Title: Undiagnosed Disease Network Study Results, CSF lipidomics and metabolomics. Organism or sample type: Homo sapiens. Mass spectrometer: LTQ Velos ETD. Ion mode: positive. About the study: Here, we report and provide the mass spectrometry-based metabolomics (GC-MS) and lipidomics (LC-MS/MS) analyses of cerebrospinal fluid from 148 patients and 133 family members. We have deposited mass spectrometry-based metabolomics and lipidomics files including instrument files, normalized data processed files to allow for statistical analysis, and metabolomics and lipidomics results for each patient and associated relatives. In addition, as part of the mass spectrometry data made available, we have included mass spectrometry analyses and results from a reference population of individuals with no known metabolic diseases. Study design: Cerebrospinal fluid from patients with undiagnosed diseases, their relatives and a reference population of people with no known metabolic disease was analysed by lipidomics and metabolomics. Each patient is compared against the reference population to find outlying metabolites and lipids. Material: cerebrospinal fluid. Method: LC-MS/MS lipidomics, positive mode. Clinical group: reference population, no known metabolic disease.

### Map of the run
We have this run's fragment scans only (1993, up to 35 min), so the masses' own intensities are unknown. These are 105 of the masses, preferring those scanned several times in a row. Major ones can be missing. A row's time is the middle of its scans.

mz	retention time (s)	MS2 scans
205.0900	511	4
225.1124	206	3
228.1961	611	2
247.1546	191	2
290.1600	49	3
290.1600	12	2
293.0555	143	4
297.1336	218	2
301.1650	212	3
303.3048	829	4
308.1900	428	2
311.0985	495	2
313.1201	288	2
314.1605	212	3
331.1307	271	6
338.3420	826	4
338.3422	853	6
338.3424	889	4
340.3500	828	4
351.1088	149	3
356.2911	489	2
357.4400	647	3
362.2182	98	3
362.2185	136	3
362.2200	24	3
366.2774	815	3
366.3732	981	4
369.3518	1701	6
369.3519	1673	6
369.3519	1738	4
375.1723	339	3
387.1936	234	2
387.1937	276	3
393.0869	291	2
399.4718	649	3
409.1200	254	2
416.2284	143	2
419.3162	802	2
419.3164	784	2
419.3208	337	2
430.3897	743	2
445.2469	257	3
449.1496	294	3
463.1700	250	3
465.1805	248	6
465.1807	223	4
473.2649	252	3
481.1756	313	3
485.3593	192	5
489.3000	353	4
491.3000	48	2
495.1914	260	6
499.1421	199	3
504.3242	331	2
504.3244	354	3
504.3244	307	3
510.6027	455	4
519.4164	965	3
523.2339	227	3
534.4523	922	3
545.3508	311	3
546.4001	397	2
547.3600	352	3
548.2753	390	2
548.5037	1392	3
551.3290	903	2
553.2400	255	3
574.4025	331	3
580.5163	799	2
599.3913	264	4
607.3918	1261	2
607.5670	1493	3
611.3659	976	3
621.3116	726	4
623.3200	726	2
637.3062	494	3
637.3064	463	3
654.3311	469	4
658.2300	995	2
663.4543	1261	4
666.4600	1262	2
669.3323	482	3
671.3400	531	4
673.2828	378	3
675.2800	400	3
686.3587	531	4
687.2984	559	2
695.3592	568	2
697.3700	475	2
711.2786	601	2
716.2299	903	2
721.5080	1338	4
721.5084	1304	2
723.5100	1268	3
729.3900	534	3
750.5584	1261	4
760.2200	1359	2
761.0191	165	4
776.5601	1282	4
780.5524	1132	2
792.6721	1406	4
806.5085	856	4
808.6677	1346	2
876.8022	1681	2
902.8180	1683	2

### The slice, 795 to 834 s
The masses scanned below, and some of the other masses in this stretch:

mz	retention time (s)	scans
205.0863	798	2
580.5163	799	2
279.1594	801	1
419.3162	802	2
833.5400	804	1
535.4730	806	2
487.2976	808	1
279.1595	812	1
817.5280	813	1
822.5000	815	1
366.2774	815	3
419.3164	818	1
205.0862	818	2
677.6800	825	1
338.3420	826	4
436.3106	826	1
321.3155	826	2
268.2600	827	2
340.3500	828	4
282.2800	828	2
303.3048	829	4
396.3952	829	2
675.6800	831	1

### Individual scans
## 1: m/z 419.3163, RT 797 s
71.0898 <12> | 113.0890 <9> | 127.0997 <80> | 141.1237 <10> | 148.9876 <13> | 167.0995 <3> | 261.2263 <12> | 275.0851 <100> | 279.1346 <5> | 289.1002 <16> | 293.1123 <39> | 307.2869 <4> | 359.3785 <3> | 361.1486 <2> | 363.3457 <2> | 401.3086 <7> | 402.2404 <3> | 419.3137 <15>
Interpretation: Tentative composition C26H43O4+. A better scan would help confirm this. Much of the strong signal is not assigned to this ion.

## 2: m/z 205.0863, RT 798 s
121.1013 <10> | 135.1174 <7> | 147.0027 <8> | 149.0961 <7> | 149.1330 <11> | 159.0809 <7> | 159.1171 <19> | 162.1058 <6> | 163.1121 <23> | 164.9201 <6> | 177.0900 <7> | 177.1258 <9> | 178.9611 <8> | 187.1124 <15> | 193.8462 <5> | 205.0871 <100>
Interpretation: Tentative composition C12H13O3+. A better scan would help confirm this.

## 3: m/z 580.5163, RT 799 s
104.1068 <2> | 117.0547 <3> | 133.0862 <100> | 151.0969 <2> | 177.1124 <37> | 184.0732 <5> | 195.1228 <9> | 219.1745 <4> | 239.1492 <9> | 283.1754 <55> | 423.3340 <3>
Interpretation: Ion C32H70NO7+, likely [M+NH4]+ of C32H66O7; structure open. Class: Organooxygen compounds.
Peak assignments: m/z 195.1228 C8H19O5+; m/z 219.1745 C15H23O+; m/z 239.1492 C10H23O6+; m/z 283.1754 C12H27O7+
Chance of each structure for C32H66O7 [M+NH4]+: CCCCCCCCCCOCCOCCOCCOCCOCCOCCOCCCCCCCCCC (28%); CCCCCCCCCCCCCCCCCCCCOCCOCCOCCOCCOCCOCCO (in silico) (6%); something else (66%)

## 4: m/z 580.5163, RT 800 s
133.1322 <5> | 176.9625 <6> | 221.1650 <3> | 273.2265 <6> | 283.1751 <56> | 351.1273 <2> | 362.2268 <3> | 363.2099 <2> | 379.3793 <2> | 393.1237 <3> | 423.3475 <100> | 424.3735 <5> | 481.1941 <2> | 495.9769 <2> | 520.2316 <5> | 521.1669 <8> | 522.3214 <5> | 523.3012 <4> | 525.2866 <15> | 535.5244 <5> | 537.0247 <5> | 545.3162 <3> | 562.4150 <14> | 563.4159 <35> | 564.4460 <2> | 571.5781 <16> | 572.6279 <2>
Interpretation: Tentative composition C32H70NO7+. A better scan would help confirm this. Much of the strong signal is not assigned to this ion.

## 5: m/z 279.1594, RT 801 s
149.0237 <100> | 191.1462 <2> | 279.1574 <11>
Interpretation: Tentatively Dibutyl phthalate, CCCCOC(=O)c1ccccc1C(=O)OCCCC or a related isomer (C16H22O4, [M+H]+). Class: Benzene and substituted derivatives.
Peak assignments: m/z 149.0237 C8H5O3+ (loss of C8H18O); m/z 279.1574 C16H23O4+ (precursor)

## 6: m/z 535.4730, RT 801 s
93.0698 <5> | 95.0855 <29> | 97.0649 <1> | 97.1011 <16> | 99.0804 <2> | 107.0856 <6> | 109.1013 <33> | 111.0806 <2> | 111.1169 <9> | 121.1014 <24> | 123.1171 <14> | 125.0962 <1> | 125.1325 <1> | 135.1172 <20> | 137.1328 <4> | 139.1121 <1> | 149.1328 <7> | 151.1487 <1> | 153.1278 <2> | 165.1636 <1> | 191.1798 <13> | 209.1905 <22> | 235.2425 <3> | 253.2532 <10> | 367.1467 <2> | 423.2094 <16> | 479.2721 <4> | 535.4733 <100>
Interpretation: Tentative composition C34H63O4+.
Peak assignments: m/z 93.0698 C7H9+; m/z 95.0855 C7H11+; m/z 97.0649 C6H9O+; m/z 97.1011 C7H13+; m/z 99.0804 C6H11O+; m/z 107.0856 C8H11+; m/z 109.1013 C8H13+; m/z 111.0806 C7H11O+; m/z 111.1169 C8H15+; m/z 121.1014 C9H13+; m/z 123.1171 C9H15+; m/z 135.1172 C10H15+; m/z 137.1328 C10H17+; m/z 139.1121 C9H15O+; m/z 149.1328 C11H17+; m/z 151.1487 C11H19+; m/z 153.1278 C10H17O+; m/z 191.1798 C14H23+; m/z 209.1905 C14H25O+; m/z 235.2425 C17H31+; m/z 253.2532 C17H33O+; m/z 535.4733 C34H63O4+ (precursor)

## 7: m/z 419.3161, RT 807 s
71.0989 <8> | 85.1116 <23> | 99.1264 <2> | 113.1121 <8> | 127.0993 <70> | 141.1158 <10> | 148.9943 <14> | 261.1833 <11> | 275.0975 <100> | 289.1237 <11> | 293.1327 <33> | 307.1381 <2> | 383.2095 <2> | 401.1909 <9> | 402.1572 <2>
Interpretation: Tentative composition C26H43O4+. A better scan would help confirm this. Much of the strong signal is not assigned to this ion.

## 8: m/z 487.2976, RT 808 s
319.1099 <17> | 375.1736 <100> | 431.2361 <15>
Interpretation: Tentatively CC(C)(C)c1cc2c(c(C(C)(C)C)c1)OP(=O)(O)Oc1c(cc(C(C)(C)C)cc1C(C)(C)C)C2 (C29H43O4P, [M+H]+). Class: Organic phosphoric acids and derivatives.
Peak assignments: m/z 319.1099 C17H20O4P+ (loss of C12H24); m/z 375.1736 C21H28O4P+ (loss of C8H16); m/z 431.2361 C25H36O4P+ (loss of C4H8)
Chance of each structure for C29H43O4P [M+H]+: CC(C)(C)c1cc2c(c(C(C)(C)C)c1)OP(=O)(O)Oc1c(cc(C(C)(C)C)cc1C(C)(C)C)C2 (53%); CC(C)(C)c1ccc2c(C(C)(C)C)c1Cc1c(C(C)(C)C)ccc(c1C(C)(C)C)OP(=O)(O)O2 (4%); COP1(=O)Oc2c(cc(C(C)(C)C)cc2C(C)(C)C)-c2cc(C(C)(C)C)cc(C(C)(C)C)c2O1 (4%); CC(C)(C)c1cc2c(c(C(C)(C)C)c1)Cc1c(cc(C(C)(C)C)cc1C(C)(C)C)OP(=O)(O)O2 (4%); something else (35%)

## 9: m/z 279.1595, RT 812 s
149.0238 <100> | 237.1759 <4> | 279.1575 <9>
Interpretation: Ion C16H23O4+, likely [M+H]+ of C16H22O4; structure open. Class: Benzene and substituted derivatives.
Peak assignments: m/z 149.0238 C8H5O3+ (loss of C8H18O); m/z 279.1575 C16H23O4+ (precursor)
Chance of each structure for C16H22O4 [M+H]+: Dibutyl phthalate, CCCCOC(=O)c1ccccc1C(=O)OCCCC (30%); Diisobutyl phthalate, CC(C)COC(=O)c1ccccc1C(=O)OCC(C)C (6%); Octyl hydrogen phthalate, CCCCCCCCOC(=O)c1ccccc1C(=O)O (5%); something else (59%)

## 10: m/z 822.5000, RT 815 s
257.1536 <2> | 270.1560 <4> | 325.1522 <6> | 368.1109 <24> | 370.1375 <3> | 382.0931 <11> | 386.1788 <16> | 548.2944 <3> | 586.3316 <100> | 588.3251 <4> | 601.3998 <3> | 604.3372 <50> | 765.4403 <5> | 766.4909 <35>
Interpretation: Tentative composition C48H69N3NaO7+. A better scan would help confirm this.
Peak assignments: m/z 325.1522 C17H22N2NaO3+; m/z 368.1109 C18H19NNaO6+; m/z 382.0931 C20H16NO7+; m/z 386.1788 C28H22N2+•; m/z 586.3316 C38H45NNaO3+

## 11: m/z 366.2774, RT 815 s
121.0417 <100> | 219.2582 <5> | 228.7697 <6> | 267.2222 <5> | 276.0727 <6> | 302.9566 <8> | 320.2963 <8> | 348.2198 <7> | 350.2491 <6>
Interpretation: Formula candidates: C18H41NO4P+ 0.13. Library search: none.

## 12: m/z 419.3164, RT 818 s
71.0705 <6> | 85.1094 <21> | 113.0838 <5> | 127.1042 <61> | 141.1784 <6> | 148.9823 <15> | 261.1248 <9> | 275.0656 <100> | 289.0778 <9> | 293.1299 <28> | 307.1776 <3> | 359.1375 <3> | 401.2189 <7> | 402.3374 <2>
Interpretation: Tentative composition C26H43O4+. A better scan would help confirm this. Much of the strong signal is not assigned to this ion.

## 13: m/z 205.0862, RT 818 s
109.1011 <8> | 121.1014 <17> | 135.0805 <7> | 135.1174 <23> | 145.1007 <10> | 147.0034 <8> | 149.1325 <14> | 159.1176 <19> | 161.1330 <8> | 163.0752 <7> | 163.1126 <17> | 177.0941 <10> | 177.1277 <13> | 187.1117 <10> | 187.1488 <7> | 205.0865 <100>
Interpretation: Ion formula C12H13O3+; adduct and structure open. A better scan would help confirm this.

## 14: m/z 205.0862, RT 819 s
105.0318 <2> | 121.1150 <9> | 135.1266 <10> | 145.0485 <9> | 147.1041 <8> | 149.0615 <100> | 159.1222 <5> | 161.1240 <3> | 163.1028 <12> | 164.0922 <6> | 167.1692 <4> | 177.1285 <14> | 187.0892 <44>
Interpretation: Ion formula C12H13O3+; adduct and structure open. A better scan would help confirm this. Much of the strong signal is not assigned to this ion.

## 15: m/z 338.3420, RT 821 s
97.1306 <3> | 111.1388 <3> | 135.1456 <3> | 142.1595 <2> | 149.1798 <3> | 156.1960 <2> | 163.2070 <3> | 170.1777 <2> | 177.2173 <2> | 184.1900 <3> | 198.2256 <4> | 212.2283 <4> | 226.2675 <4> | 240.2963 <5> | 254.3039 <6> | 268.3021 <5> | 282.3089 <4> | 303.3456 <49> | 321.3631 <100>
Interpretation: Ion formula C22H44NO+; adduct and structure open. A better scan would help confirm this. Much of the strong signal is not assigned to this ion.

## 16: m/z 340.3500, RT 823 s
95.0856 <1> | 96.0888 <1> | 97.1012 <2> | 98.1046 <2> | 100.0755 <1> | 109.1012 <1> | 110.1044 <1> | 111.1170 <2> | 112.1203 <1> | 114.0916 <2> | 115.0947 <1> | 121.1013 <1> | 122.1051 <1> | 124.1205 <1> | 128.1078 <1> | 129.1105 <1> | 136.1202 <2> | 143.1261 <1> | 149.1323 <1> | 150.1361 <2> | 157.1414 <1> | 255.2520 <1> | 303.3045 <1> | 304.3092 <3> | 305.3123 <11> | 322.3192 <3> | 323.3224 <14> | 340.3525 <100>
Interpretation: Neutral losses: H2O + NH3 to 305.3123. Fragments with one fitting formula: 128.1078 C7H14NO+, 121.1013 C9H13+, 114.0916 C6H12NO+, 111.1170 C8H15+, 109.1012 C8H13+, 97.1012 C7H13+, 95.0856 C7H11+. Formula: undetermined. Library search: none.

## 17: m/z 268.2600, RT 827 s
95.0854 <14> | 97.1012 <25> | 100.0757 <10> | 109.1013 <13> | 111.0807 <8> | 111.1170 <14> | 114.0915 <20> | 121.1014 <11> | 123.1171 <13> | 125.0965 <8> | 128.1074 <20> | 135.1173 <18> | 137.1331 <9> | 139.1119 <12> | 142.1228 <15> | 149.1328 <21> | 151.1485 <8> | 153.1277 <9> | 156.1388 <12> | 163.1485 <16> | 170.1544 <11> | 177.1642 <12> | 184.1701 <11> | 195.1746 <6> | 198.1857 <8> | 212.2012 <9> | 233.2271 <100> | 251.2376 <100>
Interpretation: Formula: undetermined. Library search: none.

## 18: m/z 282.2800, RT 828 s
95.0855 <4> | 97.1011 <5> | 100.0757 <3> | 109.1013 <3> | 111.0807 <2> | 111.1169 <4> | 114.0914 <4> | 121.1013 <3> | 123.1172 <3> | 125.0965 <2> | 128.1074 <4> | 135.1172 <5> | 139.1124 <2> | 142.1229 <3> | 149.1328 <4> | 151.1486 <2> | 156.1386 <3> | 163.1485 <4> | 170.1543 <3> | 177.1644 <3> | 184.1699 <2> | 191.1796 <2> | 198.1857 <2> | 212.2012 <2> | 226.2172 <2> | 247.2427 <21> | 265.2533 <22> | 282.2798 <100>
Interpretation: A weak lead: FA 18:1 amide, C18H35NO, [M+H]+.
Peak assignments: m/z 95.0855 C7H11+ (loss of C11H25NO); m/z 97.1011 C7H13+ (loss of C11H23NO); m/z 100.0757 C5H10NO+ (loss of C13H26); m/z 109.1013 C8H13+ (loss of C10H23NO); m/z 111.0807 C7H11O+ (loss of C11H25N); m/z 111.1169 C8H15+ (loss of C10H21NO); m/z 114.0914 C6H12NO+ (loss of C12H24); m/z 121.1013 C9H13+; m/z 123.1172 C9H15+ (loss of C9H21NO); m/z 125.0965 C8H13O+ (loss of C10H23N); m/z 128.1074 C7H14NO+ (loss of C11H22); m/z 135.1172 C10H15+; m/z 139.1124 C9H15O+ (loss of C9H21N); m/z 142.1229 C8H16NO+ (loss of C10H20); m/z 149.1328 C11H17+; m/z 151.1486 C11H19+ (loss of C7H17NO); m/z 156.1386 C9H18NO+ (loss of C9H18); m/z 170.1543 C10H20NO+ (loss of C8H16); m/z 184.1699 C11H22NO+ (loss of C7H14); m/z 198.1857 C12H24NO+ (loss of C6H12); m/z 212.2012 C13H26NO+ (loss of C5H10); m/z 226.2172 C14H28NO+ (loss of C4H8); m/z 247.2427 C18H31+ (loss of H2O + NH3); m/z 265.2533 C18H33O+ (loss of NH3); m/z 282.2798 C18H36NO+ (precursor)

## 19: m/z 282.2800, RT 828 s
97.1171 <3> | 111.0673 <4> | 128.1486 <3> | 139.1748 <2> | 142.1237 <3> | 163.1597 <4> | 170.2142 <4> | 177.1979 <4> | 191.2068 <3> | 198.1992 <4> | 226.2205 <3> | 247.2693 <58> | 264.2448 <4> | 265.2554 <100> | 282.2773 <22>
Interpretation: Ion formula C18H36NO+; adduct and structure open. A better scan would help confirm this.

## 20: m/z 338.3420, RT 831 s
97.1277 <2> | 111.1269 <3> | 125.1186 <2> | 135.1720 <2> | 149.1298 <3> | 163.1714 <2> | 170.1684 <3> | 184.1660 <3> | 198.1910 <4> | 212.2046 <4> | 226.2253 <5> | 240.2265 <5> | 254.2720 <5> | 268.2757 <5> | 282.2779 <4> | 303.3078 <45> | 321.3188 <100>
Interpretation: Tentative composition C22H44NO+.

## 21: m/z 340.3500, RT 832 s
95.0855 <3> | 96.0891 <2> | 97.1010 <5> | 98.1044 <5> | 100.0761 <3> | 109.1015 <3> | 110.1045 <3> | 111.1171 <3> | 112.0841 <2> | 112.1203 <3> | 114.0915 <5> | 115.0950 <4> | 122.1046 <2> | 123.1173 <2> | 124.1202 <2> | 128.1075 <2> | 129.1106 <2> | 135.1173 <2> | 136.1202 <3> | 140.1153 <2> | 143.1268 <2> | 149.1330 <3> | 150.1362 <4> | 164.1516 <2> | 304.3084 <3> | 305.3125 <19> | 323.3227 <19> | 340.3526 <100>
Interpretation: Neutral losses: NH3 to 323.3227, H2O + NH3 to 305.3125. Fragments with one fitting formula: 135.1173 C10H15+, 128.1075 C7H14NO+, 123.1173 C9H15+, 114.0915 C6H12NO+, 111.1171 C8H15+, 109.1015 C8H13+, 100.0761 C5H10NO+, 97.1010 C7H13+, 95.0855 C7H11+. Formula: undetermined. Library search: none.

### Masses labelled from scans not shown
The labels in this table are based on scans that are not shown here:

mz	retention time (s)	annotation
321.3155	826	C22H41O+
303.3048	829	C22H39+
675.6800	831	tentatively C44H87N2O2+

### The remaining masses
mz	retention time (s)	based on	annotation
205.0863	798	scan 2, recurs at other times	tentatively C12H13O3+ (perhaps background, or a peak's tail)
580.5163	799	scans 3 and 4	probably C32H66O7 [M+NH4]+
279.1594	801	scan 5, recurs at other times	tentatively Dibutyl phthalate or an isomer, C16H22O4 [M+H]+, usually a lab contaminant (perhaps background, or a peak's tail)
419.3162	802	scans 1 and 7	tentatively C26H43O4+ (the spectrum may be mixed)
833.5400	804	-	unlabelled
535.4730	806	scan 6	tentatively C34H63O4+
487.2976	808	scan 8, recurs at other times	tentatively CC(C)(C)c1cc2c(c(C(C)(C)C)c1)OP(=O)(O)Oc1c(cc(C(C)(C)C)cc1C(C)(C)C)C2, C29H43O4P [M+H]+, usually a lab contaminant (perhaps background, or a peak's tail)
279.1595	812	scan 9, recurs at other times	probably C16H22O4 [M+H]+ (perhaps background, or a peak's tail)
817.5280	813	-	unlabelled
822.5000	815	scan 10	tentatively C48H69N3NaO7+
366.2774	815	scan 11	unlabelled
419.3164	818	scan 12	tentatively C26H43O4+ (the spectrum may be mixed)
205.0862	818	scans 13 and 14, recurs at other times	probably C12H13O3+ (perhaps background, or a peak's tail)
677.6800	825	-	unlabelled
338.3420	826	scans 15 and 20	probably C22H44NO+ (the spectrum may be mixed)
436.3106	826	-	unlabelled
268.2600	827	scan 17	unlabelled
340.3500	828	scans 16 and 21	unlabelled
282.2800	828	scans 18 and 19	tentatively FA 18:1 amide, C18H35NO [M+H]+, usually a lab contaminant
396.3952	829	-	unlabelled